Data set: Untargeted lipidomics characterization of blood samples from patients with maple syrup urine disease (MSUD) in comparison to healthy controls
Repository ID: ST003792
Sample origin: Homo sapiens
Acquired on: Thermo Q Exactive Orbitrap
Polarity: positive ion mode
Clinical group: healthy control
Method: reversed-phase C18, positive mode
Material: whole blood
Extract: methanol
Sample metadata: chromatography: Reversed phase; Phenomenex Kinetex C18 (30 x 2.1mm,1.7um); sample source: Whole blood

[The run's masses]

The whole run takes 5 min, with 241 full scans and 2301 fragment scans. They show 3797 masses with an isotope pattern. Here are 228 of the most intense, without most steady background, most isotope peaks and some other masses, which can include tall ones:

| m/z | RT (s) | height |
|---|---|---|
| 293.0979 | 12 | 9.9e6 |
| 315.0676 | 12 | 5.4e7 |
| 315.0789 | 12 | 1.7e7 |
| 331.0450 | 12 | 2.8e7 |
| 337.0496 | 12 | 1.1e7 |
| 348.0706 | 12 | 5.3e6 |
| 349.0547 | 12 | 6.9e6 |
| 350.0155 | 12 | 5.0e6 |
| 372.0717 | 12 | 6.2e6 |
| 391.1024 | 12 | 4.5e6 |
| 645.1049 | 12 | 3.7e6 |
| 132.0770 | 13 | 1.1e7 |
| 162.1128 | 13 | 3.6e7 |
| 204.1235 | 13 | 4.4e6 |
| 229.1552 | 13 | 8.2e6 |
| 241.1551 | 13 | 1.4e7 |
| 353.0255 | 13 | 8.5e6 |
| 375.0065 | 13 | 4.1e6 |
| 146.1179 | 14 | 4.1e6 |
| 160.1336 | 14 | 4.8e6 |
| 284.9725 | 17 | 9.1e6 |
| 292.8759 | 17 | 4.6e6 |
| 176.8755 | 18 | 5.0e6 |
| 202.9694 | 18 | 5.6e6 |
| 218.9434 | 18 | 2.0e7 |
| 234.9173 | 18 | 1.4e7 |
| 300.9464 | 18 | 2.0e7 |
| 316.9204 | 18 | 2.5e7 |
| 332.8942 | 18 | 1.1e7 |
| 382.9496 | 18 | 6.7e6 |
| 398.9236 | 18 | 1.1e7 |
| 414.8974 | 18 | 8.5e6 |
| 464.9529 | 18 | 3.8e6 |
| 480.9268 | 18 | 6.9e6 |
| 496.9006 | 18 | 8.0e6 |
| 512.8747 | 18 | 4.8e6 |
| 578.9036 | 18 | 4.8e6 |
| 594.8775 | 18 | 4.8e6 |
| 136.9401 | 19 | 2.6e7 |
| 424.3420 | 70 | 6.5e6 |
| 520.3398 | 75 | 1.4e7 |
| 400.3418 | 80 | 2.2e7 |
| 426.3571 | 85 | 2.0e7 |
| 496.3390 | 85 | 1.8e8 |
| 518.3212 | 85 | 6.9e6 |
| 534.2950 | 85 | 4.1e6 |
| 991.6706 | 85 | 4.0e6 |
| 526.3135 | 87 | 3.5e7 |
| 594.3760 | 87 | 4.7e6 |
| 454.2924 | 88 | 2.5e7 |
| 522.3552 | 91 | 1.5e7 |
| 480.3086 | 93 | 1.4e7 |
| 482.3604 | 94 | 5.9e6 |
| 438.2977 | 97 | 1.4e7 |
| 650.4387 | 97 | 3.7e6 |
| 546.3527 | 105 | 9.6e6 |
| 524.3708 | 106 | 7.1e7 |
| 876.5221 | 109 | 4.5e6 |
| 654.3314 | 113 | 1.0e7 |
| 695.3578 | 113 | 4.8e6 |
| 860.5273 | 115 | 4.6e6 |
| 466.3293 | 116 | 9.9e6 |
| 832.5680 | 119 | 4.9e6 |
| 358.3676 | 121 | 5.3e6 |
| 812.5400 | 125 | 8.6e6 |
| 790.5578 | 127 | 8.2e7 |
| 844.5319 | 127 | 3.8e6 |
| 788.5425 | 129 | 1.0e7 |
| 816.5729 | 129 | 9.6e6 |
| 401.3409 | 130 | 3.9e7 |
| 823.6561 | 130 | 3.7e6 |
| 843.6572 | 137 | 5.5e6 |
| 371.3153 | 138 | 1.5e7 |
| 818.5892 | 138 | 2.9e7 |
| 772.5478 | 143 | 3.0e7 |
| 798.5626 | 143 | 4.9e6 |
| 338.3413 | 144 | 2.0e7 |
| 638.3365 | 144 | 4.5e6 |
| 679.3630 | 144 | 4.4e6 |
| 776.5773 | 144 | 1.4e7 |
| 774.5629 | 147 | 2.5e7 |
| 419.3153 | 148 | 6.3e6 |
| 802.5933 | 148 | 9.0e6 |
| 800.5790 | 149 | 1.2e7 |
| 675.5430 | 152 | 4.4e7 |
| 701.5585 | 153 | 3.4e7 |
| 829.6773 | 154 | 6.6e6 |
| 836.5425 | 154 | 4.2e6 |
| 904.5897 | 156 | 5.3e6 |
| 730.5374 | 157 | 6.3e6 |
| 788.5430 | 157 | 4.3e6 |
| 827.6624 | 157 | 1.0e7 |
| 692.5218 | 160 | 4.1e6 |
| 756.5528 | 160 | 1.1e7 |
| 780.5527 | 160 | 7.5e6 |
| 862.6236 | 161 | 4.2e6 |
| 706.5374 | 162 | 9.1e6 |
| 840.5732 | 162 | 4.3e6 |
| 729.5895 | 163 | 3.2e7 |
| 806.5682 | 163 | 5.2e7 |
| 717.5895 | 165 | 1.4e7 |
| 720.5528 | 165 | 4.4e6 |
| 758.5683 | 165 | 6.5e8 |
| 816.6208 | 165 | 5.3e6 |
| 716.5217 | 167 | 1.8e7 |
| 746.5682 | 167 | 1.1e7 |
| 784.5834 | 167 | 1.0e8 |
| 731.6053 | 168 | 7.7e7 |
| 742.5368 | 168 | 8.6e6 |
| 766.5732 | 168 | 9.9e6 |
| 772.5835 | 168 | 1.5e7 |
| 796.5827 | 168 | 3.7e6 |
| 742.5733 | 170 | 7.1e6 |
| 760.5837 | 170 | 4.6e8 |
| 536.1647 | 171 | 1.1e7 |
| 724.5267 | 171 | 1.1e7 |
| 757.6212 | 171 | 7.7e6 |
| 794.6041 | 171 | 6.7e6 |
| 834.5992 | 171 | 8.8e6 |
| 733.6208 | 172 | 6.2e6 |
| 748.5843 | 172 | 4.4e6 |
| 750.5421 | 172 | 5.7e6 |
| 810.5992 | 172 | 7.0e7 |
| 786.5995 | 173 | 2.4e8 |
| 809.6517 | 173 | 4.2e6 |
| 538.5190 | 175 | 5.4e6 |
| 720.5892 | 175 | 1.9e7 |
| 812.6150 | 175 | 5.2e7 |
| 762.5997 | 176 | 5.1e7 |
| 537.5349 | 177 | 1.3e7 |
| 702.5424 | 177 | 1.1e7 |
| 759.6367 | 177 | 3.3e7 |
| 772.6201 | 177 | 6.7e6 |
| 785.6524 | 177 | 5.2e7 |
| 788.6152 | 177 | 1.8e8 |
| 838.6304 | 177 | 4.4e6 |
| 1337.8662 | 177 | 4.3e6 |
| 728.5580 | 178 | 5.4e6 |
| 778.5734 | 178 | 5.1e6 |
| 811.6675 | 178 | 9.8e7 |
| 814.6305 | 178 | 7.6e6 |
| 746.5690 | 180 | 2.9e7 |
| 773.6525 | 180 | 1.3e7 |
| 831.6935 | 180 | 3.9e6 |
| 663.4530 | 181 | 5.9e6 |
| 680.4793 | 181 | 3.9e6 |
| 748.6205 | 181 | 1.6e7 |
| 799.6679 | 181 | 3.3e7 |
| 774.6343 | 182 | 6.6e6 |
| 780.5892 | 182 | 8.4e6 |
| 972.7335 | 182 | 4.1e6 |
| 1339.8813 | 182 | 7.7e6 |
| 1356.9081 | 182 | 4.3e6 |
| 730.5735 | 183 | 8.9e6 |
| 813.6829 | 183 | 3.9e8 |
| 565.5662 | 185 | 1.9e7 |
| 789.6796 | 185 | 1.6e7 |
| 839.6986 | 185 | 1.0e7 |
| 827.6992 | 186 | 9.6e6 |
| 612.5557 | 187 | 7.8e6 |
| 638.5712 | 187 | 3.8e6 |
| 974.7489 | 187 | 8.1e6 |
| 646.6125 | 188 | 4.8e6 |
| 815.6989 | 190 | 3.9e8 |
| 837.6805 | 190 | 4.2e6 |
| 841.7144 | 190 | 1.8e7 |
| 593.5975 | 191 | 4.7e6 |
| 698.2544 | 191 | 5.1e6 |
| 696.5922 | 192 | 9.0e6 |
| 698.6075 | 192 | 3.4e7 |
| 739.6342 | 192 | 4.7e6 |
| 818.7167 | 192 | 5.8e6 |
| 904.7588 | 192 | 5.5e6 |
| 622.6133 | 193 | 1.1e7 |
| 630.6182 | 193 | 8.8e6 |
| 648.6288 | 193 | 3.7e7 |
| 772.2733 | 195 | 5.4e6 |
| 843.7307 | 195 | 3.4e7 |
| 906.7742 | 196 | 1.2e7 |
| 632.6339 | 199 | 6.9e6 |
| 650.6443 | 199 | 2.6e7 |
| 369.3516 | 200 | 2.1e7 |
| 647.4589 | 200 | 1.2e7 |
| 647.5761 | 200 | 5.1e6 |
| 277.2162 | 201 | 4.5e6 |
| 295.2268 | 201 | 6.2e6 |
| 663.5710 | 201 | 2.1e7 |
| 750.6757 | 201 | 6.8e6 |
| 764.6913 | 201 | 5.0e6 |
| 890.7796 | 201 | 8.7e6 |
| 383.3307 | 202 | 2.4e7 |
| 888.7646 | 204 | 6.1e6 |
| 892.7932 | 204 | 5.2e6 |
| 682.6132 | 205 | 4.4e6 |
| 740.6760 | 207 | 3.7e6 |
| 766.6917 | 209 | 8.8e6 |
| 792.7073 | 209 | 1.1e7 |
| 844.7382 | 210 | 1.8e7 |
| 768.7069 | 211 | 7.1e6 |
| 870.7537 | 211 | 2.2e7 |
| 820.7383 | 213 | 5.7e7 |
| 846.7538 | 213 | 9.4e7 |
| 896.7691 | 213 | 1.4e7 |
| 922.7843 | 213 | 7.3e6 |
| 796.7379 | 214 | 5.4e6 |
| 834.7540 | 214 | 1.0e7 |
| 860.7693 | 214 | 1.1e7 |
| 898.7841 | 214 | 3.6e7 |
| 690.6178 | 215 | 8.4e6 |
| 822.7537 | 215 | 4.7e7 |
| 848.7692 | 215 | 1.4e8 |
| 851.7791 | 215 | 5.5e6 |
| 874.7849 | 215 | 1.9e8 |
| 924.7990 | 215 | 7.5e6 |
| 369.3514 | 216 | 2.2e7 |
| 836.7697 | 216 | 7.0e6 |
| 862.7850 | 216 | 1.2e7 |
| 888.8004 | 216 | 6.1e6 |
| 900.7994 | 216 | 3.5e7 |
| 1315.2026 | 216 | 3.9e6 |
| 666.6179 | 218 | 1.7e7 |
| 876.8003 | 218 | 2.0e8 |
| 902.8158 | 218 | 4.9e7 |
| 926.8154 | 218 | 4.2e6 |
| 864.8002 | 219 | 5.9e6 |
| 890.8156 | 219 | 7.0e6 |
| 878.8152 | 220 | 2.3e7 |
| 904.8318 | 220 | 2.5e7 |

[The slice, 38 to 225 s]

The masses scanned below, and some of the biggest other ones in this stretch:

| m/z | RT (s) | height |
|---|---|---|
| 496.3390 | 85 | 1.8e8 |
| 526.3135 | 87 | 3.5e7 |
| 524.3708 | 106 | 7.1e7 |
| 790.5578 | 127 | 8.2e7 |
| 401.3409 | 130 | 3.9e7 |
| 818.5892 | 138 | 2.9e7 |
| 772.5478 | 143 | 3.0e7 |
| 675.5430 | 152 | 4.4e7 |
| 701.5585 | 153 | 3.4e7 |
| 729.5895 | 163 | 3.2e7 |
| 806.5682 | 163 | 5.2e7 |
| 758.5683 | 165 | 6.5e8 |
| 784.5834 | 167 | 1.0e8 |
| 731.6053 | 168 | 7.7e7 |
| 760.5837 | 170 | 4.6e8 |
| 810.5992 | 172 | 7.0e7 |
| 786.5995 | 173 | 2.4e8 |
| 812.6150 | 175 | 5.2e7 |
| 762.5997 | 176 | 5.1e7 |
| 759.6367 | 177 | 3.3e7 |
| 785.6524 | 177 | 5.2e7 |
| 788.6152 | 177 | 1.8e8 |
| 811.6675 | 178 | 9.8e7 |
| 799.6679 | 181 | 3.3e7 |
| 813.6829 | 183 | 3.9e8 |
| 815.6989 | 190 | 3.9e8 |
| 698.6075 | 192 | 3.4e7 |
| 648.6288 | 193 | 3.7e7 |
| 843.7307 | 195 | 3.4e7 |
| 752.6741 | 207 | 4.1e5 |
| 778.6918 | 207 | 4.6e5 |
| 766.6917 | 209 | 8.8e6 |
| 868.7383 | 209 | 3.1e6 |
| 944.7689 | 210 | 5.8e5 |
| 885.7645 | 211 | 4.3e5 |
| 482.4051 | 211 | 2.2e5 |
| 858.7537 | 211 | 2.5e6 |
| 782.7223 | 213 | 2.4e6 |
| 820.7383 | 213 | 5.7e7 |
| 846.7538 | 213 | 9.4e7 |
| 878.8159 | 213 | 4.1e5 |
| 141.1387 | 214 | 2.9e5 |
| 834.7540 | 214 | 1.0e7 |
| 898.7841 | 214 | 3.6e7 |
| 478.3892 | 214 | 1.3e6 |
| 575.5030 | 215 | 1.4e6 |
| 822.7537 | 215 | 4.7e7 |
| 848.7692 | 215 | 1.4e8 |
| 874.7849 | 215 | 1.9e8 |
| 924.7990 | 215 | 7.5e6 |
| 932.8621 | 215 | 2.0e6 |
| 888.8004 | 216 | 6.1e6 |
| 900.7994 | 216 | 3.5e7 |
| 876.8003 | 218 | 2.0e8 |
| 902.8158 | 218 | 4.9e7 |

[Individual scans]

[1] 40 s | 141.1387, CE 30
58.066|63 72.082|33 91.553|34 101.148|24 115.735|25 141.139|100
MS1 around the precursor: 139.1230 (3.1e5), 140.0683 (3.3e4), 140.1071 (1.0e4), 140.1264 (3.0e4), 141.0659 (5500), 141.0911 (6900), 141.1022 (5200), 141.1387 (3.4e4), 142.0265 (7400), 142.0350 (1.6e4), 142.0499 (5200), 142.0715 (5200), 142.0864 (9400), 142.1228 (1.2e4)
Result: Composition C8H17N2+; not identified further. This ion alone may not settle the call. Confidence 0.96.
Fragment ions: m/z 58.066 C3H8N+ (loss of C5H9N); m/z 72.082 C4H10N+ (loss of C4H7N); m/z 141.139 C8H17N2+ precursor

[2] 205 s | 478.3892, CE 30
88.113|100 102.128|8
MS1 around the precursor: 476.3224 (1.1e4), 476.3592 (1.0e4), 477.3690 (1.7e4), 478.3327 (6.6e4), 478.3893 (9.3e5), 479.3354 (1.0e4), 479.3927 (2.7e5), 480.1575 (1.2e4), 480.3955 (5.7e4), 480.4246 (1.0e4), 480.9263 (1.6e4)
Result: Ion formula probably C29H52NO4+. Confidence 0.88.
Fragment ions: m/z 88.113 C5H14N+; m/z 102.128 C6H16N+

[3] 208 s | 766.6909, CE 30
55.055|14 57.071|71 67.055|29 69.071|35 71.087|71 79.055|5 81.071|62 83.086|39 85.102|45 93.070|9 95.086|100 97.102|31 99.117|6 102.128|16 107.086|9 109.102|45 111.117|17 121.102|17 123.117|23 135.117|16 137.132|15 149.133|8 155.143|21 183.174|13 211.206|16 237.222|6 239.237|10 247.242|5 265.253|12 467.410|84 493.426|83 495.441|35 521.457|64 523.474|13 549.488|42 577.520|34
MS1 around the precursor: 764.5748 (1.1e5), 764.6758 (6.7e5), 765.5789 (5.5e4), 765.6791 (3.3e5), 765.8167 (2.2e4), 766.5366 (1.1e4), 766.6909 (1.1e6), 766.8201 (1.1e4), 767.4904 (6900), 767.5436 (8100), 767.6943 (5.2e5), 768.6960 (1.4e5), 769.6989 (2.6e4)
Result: Composition C47H92NO6+; not identified further. Confidence 1.00. Likely class: Glycerolipids.
Fragment ions: m/z 55.055 C4H7+; m/z 57.071 C4H9+; m/z 67.055 C5H7+; m/z 69.071 C5H9+; m/z 71.087 C5H11+; m/z 79.055 C6H7+; m/z 81.071 C6H9+; m/z 83.086 C6H11+; m/z 85.102 C6H13+; m/z 93.070 C7H9+; m/z 95.086 C7H11+; m/z 97.102 C7H13+; m/z 99.117 C7H15+; m/z 107.086 C8H11+; m/z 109.102 C8H13+; m/z 111.117 C8H15+; m/z 121.102 C9H13+; m/z 123.117 C9H15+; m/z 135.117 C10H15+; m/z 137.132 C10H17+; m/z 149.133 C11H17+; m/z 155.143 C10H19O+; m/z 211.206 C14H27O+; m/z 237.222 C16H29O+; m/z 239.237 C16H31O+; m/z 523.474 C33H63O4+; m/z 577.520 C37H69O4+ (loss of C10H23NO2)

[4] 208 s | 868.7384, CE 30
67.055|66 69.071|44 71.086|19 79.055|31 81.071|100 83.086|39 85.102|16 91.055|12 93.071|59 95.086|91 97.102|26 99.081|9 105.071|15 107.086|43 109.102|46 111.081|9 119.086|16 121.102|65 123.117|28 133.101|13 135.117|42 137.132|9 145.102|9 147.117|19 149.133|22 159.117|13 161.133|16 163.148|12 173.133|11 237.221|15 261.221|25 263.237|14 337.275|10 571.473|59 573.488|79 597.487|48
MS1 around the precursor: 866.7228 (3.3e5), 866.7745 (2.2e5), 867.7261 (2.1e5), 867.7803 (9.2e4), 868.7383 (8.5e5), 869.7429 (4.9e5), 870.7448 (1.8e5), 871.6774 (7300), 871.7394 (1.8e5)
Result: Level 3: TG 52:6 | C55H94O6 | [M+NH4]+.
Fragment ions: m/z 67.055 C5H7+; m/z 69.071 C5H9+; m/z 71.086 C5H11+; m/z 79.055 C6H7+; m/z 81.071 C6H9+; m/z 83.086 C6H11+; m/z 85.102 C6H13+; m/z 91.055 C7H7+; m/z 93.071 C7H9+; m/z 95.086 C7H11+; m/z 97.102 C7H13+; m/z 99.081 C6H11O+; m/z 105.071 C8H9+; m/z 107.086 C8H11+; m/z 109.102 C8H13+; m/z 111.081 C7H11O+; m/z 119.086 C9H11+; m/z 121.102 C9H13+; m/z 123.117 C9H15+; m/z 133.101 C10H13+; m/z 135.117 C10H15+; m/z 137.132 C10H17+; m/z 145.102 C11H13+; m/z 147.117 C11H15+; m/z 149.133 C11H17+; m/z 161.133 C12H17+; m/z 163.148 C12H19+; m/z 173.133 C13H17+; m/z 263.237 C18H31O+; m/z 337.275 C21H37O3+; m/z 571.473 C37H63O4+

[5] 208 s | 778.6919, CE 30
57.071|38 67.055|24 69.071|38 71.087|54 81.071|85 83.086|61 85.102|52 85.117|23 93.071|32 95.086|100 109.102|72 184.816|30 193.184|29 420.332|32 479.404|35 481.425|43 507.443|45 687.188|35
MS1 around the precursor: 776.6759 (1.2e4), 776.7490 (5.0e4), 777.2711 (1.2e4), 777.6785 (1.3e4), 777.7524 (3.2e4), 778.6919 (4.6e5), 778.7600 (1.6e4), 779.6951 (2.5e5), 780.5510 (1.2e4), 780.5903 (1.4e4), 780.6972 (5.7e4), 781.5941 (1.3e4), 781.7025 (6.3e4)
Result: Ion formula probably C48H92NO6+. Confidence 0.74.
Fragment ions: m/z 57.071 C4H9+; m/z 67.055 C5H7+; m/z 69.071 C5H9+; m/z 71.087 C5H11+; m/z 81.071 C6H9+; m/z 83.086 C6H11+; m/z 85.102 C6H13+; m/z 93.071 C7H9+; m/z 95.086 C7H11+; m/z 109.102 C8H13+; m/z 507.443 C32H59O4+

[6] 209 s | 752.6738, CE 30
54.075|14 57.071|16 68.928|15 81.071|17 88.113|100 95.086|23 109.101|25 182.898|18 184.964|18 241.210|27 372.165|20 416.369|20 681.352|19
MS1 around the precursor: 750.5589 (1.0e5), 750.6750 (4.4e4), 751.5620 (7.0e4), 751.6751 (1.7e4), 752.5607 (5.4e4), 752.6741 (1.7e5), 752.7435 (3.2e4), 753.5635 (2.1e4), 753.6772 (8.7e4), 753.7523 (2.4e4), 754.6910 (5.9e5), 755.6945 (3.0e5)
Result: Ion formula probably C46H90NO6+. This scan alone may not settle the call. Confidence 0.88.
Fragment ions: m/z 57.071 C4H9+; m/z 81.071 C6H9+; m/z 95.086 C7H11+; m/z 109.101 C8H13+

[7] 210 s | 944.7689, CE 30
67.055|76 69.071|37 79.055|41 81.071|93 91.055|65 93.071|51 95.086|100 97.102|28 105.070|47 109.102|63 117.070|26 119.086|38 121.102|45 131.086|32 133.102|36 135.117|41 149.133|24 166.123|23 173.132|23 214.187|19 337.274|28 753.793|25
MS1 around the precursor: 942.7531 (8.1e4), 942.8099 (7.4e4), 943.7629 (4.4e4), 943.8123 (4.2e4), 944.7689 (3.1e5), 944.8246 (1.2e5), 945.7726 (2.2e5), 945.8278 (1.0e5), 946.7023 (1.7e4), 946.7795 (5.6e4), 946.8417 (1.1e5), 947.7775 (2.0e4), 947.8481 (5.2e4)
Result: Ion formula probably C61H102NO6+. This scan alone may not settle the call. Confidence 0.69.
Fragment ions: m/z 67.055 C5H7+; m/z 69.071 C5H9+; m/z 79.055 C6H7+; m/z 81.071 C6H9+; m/z 91.055 C7H7+; m/z 93.071 C7H9+; m/z 95.086 C7H11+; m/z 97.102 C7H13+; m/z 105.070 C8H9+; m/z 109.102 C8H13+; m/z 117.070 C9H9+; m/z 119.086 C9H11+; m/z 121.102 C9H13+; m/z 131.086 C10H11+; m/z 133.102 C10H13+; m/z 135.117 C10H15+; m/z 149.133 C11H17+; m/z 166.123 C10H16NO+; m/z 337.274 C21H37O3+

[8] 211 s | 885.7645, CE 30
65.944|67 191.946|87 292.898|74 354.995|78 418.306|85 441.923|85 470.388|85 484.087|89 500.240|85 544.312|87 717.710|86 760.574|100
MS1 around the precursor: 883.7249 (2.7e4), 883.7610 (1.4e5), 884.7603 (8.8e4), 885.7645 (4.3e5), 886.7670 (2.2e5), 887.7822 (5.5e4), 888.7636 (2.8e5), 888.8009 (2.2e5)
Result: Composition C55H101N2O6+; not identified further. This ion alone may not settle the call. Some main peaks are unassigned, so the spectrum may be mixed.

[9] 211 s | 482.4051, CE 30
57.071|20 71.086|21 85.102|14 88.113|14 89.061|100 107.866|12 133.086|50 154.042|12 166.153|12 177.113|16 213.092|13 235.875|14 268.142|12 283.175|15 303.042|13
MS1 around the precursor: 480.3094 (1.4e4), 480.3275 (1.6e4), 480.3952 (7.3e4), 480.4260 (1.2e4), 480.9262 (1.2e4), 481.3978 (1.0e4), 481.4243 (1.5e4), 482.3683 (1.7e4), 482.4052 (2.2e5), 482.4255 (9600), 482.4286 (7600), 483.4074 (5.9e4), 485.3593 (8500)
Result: C25H56NO7+; most likely C25H52O7 as [M+NH4]+. No structure assigned. Confidence 0.95. Likely class: Organooxygen compounds.
Fragment ions: m/z 57.071 C4H9+; m/z 71.086 C5H11+; m/z 85.102 C6H13+

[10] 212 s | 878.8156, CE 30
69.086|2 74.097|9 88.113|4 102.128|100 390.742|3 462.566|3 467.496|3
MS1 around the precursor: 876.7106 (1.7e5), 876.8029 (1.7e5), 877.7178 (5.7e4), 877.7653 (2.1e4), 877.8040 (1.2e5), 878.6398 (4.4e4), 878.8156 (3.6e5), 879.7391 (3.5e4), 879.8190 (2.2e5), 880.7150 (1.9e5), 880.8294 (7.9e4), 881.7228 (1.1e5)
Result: Ion formula probably C55H108NO6+. Confidence 0.81. Likely class: Glycerolipids.

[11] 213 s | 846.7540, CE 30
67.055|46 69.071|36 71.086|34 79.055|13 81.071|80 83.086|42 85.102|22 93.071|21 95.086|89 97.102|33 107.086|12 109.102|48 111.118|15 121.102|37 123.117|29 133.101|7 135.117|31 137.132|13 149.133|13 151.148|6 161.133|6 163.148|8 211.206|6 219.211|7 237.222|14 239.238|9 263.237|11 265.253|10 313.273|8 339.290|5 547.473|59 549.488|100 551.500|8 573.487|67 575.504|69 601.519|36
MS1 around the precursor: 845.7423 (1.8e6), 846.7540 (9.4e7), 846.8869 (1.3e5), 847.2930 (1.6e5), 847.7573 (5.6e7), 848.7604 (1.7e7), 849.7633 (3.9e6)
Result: Level 3: TG 50:3 | C53H96O6 | [M+NH4]+.
Fragment ions: m/z 67.055 C5H7+; m/z 69.071 C5H9+; m/z 71.086 C5H11+; m/z 79.055 C6H7+; m/z 81.071 C6H9+; m/z 83.086 C6H11+; m/z 85.102 C6H13+; m/z 93.071 C7H9+; m/z 95.086 C7H11+; m/z 97.102 C7H13+; m/z 107.086 C8H11+; m/z 109.102 C8H13+; m/z 111.118 C8H15+; m/z 121.102 C9H13+; m/z 123.117 C9H15+; m/z 133.101 C10H13+; m/z 135.117 C10H15+; m/z 137.132 C10H17+; m/z 149.133 C11H17+; m/z 151.148 C11H19+; m/z 161.133 C12H17+; m/z 163.148 C12H19+; m/z 211.206 C14H27O+; m/z 219.211 C16H27+; m/z 237.222 C16H29O+; m/z 239.238 C16H31O+; m/z 547.473 C35H63O4+; m/z 549.488 C35H65O4+; m/z 575.504 C37H67O4+

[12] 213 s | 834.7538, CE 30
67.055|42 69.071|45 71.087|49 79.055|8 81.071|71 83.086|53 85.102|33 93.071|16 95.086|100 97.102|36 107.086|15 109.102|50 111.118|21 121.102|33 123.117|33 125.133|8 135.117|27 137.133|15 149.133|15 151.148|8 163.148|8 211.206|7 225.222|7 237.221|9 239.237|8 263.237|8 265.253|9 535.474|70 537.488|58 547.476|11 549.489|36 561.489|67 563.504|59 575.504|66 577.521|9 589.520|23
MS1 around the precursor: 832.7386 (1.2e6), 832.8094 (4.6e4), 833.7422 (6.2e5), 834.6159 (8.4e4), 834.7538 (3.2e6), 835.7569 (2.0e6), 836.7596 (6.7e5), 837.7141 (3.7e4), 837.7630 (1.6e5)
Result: triacylglycerol; TG 49:2; C52H96O6; [M+NH4]+. Only the total of carbons and double bonds is known.
Fragment ions: m/z 67.055 C5H7+; m/z 69.071 C5H9+; m/z 71.087 C5H11+; m/z 79.055 C6H7+; m/z 81.071 C6H9+; m/z 83.086 C6H11+; m/z 85.102 C6H13+; m/z 93.071 C7H9+; m/z 95.086 C7H11+; m/z 97.102 C7H13+; m/z 107.086 C8H11+; m/z 109.102 C8H13+; m/z 111.118 C8H15+; m/z 121.102 C9H13+; m/z 123.117 C9H15+; m/z 125.133 C9H17+; m/z 135.117 C10H15+; m/z 137.133 C10H17+; m/z 149.133 C11H17+; m/z 151.148 C11H19+; m/z 163.148 C12H19+; m/z 211.206 C14H27O+; m/z 225.222 C15H29O+; m/z 263.237 C18H31O+; m/z 535.474 C34H63O4+; m/z 547.476 C35H63O4+; m/z 549.489 C35H65O4+; m/z 561.489 C36H65O4+; m/z 575.504 C37H67O4+; m/z 577.521 C37H69O4+; m/z 589.520 C38H69O4+

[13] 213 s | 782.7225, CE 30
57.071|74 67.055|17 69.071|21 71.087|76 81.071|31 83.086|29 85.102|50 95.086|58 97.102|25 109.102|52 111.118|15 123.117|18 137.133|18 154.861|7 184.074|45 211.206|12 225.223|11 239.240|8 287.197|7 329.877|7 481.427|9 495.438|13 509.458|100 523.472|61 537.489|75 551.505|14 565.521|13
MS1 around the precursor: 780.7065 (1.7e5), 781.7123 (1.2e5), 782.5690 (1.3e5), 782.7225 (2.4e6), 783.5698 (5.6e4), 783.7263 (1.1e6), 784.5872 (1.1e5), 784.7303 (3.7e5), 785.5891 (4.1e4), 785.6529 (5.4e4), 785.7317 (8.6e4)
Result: Lipid: TG 45:0 (C48H92O6, [M+NH4]+). Only the total of carbons and double bonds is known.
Fragment ions: m/z 57.071 C4H9+; m/z 67.055 C5H7+; m/z 69.071 C5H9+; m/z 71.087 C5H11+; m/z 81.071 C6H9+; m/z 83.086 C6H11+; m/z 85.102 C6H13+; m/z 95.086 C7H11+; m/z 97.102 C7H13+; m/z 109.102 C8H13+; m/z 111.118 C8H15+; m/z 123.117 C9H15+; m/z 137.133 C10H17+; m/z 225.223 C15H29O+; m/z 481.427 C30H57O4+; m/z 509.458 C32H61O4+; m/z 537.489 C34H65O4+; m/z 551.505 C35H67O4+; m/z 565.521 C36H69O4+

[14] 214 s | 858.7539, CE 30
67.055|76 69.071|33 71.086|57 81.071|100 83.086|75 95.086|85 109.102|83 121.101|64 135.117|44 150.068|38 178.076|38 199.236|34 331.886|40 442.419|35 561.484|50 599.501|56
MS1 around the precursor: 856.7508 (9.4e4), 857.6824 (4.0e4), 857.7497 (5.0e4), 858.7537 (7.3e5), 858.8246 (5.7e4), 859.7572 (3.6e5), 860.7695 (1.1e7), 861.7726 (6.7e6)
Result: C54H100NO6+; most likely C54H96O6 as [M+NH4]+. No structure assigned. Confidence 1.00.
Fragment ions: m/z 67.055 C5H7+; m/z 69.071 C5H9+; m/z 71.086 C5H11+; m/z 81.071 C6H9+; m/z 83.086 C6H11+; m/z 95.086 C7H11+; m/z 109.102 C8H13+; m/z 121.101 C9H13+; m/z 135.117 C10H15+; m/z 150.068 C9H10O2+•; m/z 442.419 C31H54O+•

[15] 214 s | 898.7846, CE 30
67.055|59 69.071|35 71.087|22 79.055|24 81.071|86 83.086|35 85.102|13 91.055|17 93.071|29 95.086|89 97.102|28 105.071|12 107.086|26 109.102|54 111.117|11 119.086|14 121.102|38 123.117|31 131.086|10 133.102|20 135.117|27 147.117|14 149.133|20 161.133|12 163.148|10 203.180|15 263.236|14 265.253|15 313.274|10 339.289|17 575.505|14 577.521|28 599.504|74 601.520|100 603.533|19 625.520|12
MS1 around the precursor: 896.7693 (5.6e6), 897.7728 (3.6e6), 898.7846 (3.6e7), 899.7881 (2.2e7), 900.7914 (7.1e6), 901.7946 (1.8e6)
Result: triacylglycerol; TG 54:5; C57H100O6; [M+NH4]+. Sum composition; the individual chains are not resolved.
Fragment ions: m/z 67.055 C5H7+; m/z 69.071 C5H9+; m/z 71.087 C5H11+; m/z 79.055 C6H7+; m/z 81.071 C6H9+; m/z 83.086 C6H11+; m/z 85.102 C6H13+; m/z 91.055 C7H7+; m/z 93.071 C7H9+; m/z 95.086 C7H11+; m/z 97.102 C7H13+; m/z 105.071 C8H9+; m/z 107.086 C8H11+; m/z 109.102 C8H13+; m/z 111.117 C8H15+; m/z 119.086 C9H11+; m/z 121.102 C9H13+; m/z 123.117 C9H15+; m/z 131.086 C10H11+; m/z 133.102 C10H13+; m/z 135.117 C10H15+; m/z 147.117 C11H15+; m/z 149.133 C11H17+; m/z 161.133 C12H17+; m/z 163.148 C12H19+; m/z 203.180 C15H23+; m/z 265.253 C18H33O+; m/z 313.274 C19H37O3+; m/z 575.505 C37H67O4+; m/z 577.521 C37H69O4+; m/z 601.520 C39H69O4+

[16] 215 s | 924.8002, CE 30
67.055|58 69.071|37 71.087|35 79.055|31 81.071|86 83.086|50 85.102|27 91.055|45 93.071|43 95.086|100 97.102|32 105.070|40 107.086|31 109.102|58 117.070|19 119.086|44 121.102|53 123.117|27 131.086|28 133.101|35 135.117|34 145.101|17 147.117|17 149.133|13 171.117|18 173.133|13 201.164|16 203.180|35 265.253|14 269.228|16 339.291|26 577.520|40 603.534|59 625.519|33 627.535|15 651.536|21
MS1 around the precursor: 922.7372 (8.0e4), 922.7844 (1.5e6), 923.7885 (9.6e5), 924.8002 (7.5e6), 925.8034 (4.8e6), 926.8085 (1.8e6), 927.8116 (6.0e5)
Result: [M+NH4]+ of TG 56:6, C59H102O6 (rule-based lipid annotation).
Fragment ions: m/z 67.055 C5H7+; m/z 69.071 C5H9+; m/z 71.087 C5H11+; m/z 79.055 C6H7+; m/z 81.071 C6H9+; m/z 83.086 C6H11+; m/z 85.102 C6H13+; m/z 91.055 C7H7+; m/z 93.071 C7H9+; m/z 95.086 C7H11+; m/z 97.102 C7H13+; m/z 105.070 C8H9+; m/z 107.086 C8H11+; m/z 109.102 C8H13+; m/z 117.070 C9H9+; m/z 119.086 C9H11+; m/z 121.102 C9H13+; m/z 123.117 C9H15+; m/z 131.086 C10H11+; m/z 133.101 C10H13+; m/z 135.117 C10H15+; m/z 145.101 C11H13+; m/z 147.117 C11H15+; m/z 149.133 C11H17+; m/z 171.117 C13H15+; m/z 173.133 C13H17+; m/z 201.164 C15H21+; m/z 203.180 C15H23+; m/z 269.228 C20H29+; m/z 339.291 C21H39O3+; m/z 651.536 C43H71O4+

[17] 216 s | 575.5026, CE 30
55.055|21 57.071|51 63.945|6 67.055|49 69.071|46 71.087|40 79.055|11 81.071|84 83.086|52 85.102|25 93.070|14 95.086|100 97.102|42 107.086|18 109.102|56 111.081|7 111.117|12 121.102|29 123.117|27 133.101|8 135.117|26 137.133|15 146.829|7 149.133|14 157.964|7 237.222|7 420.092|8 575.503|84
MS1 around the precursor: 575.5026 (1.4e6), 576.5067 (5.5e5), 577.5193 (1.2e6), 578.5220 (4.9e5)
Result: Comes out with scan 12, which has this ion among its fragments, so it may be a piece broken off in the ion source. Without that clue: Composition C37H67O4+; not identified further. Confidence 0.99.
Fragment ions: m/z 55.055 C4H7+; m/z 57.071 C4H9+; m/z 67.055 C5H7+; m/z 69.071 C5H9+; m/z 71.087 C5H11+; m/z 79.055 C6H7+; m/z 81.071 C6H9+; m/z 83.086 C6H11+; m/z 85.102 C6H13+; m/z 93.070 C7H9+; m/z 95.086 C7H11+; m/z 97.102 C7H13+; m/z 107.086 C8H11+; m/z 109.102 C8H13+; m/z 111.081 C7H11O+; m/z 111.117 C8H15+; m/z 121.102 C9H13+; m/z 123.117 C9H15+; m/z 133.101 C10H13+; m/z 135.117 C10H15+; m/z 137.133 C10H17+; m/z 149.133 C11H17+; m/z 237.222 C16H29O+; m/z 575.503 C37H67O4+ precursor

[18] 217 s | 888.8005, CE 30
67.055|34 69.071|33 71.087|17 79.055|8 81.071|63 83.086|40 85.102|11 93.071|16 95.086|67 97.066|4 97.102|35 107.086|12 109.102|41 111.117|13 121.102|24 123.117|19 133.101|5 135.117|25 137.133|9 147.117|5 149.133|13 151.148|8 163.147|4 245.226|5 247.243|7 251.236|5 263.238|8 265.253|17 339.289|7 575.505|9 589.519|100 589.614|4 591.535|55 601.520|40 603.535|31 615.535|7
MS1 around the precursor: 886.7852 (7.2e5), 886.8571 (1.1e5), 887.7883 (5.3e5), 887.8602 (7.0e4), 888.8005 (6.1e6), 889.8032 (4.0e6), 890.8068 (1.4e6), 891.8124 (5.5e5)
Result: Level 3: TG 53:3 | C56H102O6 | [M+NH4]+. Only the total of carbons and double bonds is known.
Fragment ions: m/z 67.055 C5H7+; m/z 69.071 C5H9+; m/z 71.087 C5H11+; m/z 79.055 C6H7+; m/z 81.071 C6H9+; m/z 83.086 C6H11+; m/z 85.102 C6H13+; m/z 93.071 C7H9+; m/z 95.086 C7H11+; m/z 97.066 C6H9O+; m/z 97.102 C7H13+; m/z 107.086 C8H11+; m/z 109.102 C8H13+; m/z 111.117 C8H15+; m/z 121.102 C9H13+; m/z 123.117 C9H15+; m/z 133.101 C10H13+; m/z 135.117 C10H15+; m/z 137.133 C10H17+; m/z 147.117 C11H15+; m/z 149.133 C11H17+; m/z 151.148 C11H19+; m/z 247.243 C18H31+; m/z 263.238 C18H31O+; m/z 575.505 C37H67O4+; m/z 601.520 C39H69O4+; m/z 603.535 C39H71O4+

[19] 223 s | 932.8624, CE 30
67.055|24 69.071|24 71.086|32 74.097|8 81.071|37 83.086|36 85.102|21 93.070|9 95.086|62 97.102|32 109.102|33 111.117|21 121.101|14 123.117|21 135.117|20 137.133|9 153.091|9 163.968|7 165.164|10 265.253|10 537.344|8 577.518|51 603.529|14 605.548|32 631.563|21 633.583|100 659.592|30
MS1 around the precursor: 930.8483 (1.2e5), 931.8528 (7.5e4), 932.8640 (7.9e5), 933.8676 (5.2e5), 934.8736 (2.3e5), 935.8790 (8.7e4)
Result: Composition C59H114NO6+; not identified further. Confidence 1.00. Likely class: Glycerolipids.
Fragment ions: m/z 67.055 C5H7+; m/z 69.071 C5H9+; m/z 71.086 C5H11+; m/z 81.071 C6H9+; m/z 83.086 C6H11+; m/z 85.102 C6H13+; m/z 93.070 C7H9+; m/z 95.086 C7H11+; m/z 97.102 C7H13+; m/z 109.102 C8H13+; m/z 111.117 C8H15+; m/z 121.101 C9H13+; m/z 123.117 C9H15+; m/z 135.117 C10H15+; m/z 137.133 C10H17+; m/z 153.091 C9H13O2+; m/z 165.164 C12H21+; m/z 265.253 C18H33O+; m/z 633.583 C41H77O4+

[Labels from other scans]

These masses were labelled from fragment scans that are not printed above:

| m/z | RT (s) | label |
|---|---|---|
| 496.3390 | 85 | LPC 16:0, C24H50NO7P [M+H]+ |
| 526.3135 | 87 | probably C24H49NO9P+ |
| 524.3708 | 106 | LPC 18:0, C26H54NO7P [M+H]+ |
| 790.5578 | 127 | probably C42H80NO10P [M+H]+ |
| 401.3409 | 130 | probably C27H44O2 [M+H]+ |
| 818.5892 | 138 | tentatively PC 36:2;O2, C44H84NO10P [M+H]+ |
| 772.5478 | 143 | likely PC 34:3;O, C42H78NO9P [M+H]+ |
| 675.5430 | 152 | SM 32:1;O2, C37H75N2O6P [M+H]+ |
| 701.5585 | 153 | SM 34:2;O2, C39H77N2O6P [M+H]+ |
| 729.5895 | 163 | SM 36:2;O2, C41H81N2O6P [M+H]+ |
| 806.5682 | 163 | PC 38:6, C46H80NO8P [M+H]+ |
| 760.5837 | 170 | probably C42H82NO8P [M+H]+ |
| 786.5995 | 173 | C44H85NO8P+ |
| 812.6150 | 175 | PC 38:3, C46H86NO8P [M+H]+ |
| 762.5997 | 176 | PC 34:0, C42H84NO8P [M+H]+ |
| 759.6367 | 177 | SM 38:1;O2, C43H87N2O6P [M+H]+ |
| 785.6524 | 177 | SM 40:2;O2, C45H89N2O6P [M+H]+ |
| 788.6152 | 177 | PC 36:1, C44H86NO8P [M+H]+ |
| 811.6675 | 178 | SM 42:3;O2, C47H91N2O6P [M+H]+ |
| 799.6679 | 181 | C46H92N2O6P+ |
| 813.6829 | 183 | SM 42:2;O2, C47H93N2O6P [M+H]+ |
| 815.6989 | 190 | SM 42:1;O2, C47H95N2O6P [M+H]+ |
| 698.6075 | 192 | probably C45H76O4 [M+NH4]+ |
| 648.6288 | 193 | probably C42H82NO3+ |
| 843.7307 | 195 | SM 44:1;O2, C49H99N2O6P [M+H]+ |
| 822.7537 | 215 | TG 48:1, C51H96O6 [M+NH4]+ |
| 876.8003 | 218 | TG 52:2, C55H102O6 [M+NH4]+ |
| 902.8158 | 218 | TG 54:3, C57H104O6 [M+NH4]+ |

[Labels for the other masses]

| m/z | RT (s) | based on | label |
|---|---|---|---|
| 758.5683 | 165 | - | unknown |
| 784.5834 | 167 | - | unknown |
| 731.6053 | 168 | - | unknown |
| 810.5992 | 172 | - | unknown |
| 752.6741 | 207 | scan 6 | tentatively C46H90NO6+ |
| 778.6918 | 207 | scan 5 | tentatively C48H92NO6+ |
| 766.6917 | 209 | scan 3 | C47H92NO6+ |
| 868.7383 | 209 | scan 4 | TG 52:6, C55H94O6 [M+NH4]+ |
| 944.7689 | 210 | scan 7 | tentatively C61H102NO6+ |
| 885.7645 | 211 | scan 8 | probably C55H101N2O6+ (the spectrum may be mixed) |
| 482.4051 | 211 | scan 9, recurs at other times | probably C25H52O7 [M+NH4]+ (perhaps background, or a peak's tail) |
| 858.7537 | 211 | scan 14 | probably C54H96O6 [M+NH4]+ |
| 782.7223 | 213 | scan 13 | TG 45:0, C48H92O6 [M+NH4]+ |
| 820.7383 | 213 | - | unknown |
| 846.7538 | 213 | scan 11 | TG 50:3, C53H96O6 [M+NH4]+ |
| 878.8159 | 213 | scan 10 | tentatively C55H108NO6+ |
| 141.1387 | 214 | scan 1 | probably C8H17N2+ |
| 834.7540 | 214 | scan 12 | TG 49:2, C52H96O6 [M+NH4]+ |
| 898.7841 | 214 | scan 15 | TG 54:5, C57H100O6 [M+NH4]+ |
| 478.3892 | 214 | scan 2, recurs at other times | tentatively C29H52NO4+ (perhaps background, or a peak's tail) |
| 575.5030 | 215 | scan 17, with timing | C37H67O4+, probably an in-source fragment of the molecule that gives 898.7841 (TG 54:5) |
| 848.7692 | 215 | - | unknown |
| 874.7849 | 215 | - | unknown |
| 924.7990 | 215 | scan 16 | TG 56:6, C59H102O6 [M+NH4]+ |
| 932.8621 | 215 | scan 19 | C59H114NO6+ |
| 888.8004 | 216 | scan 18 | TG 53:3, C56H102O6 [M+NH4]+ |
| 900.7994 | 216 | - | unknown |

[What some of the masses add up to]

- At 214 s, 2 masses probably come from one molecule, TG 54:5 (C57H100O6): 898.7841 [M+NH4]+ and 575.5030 fragment.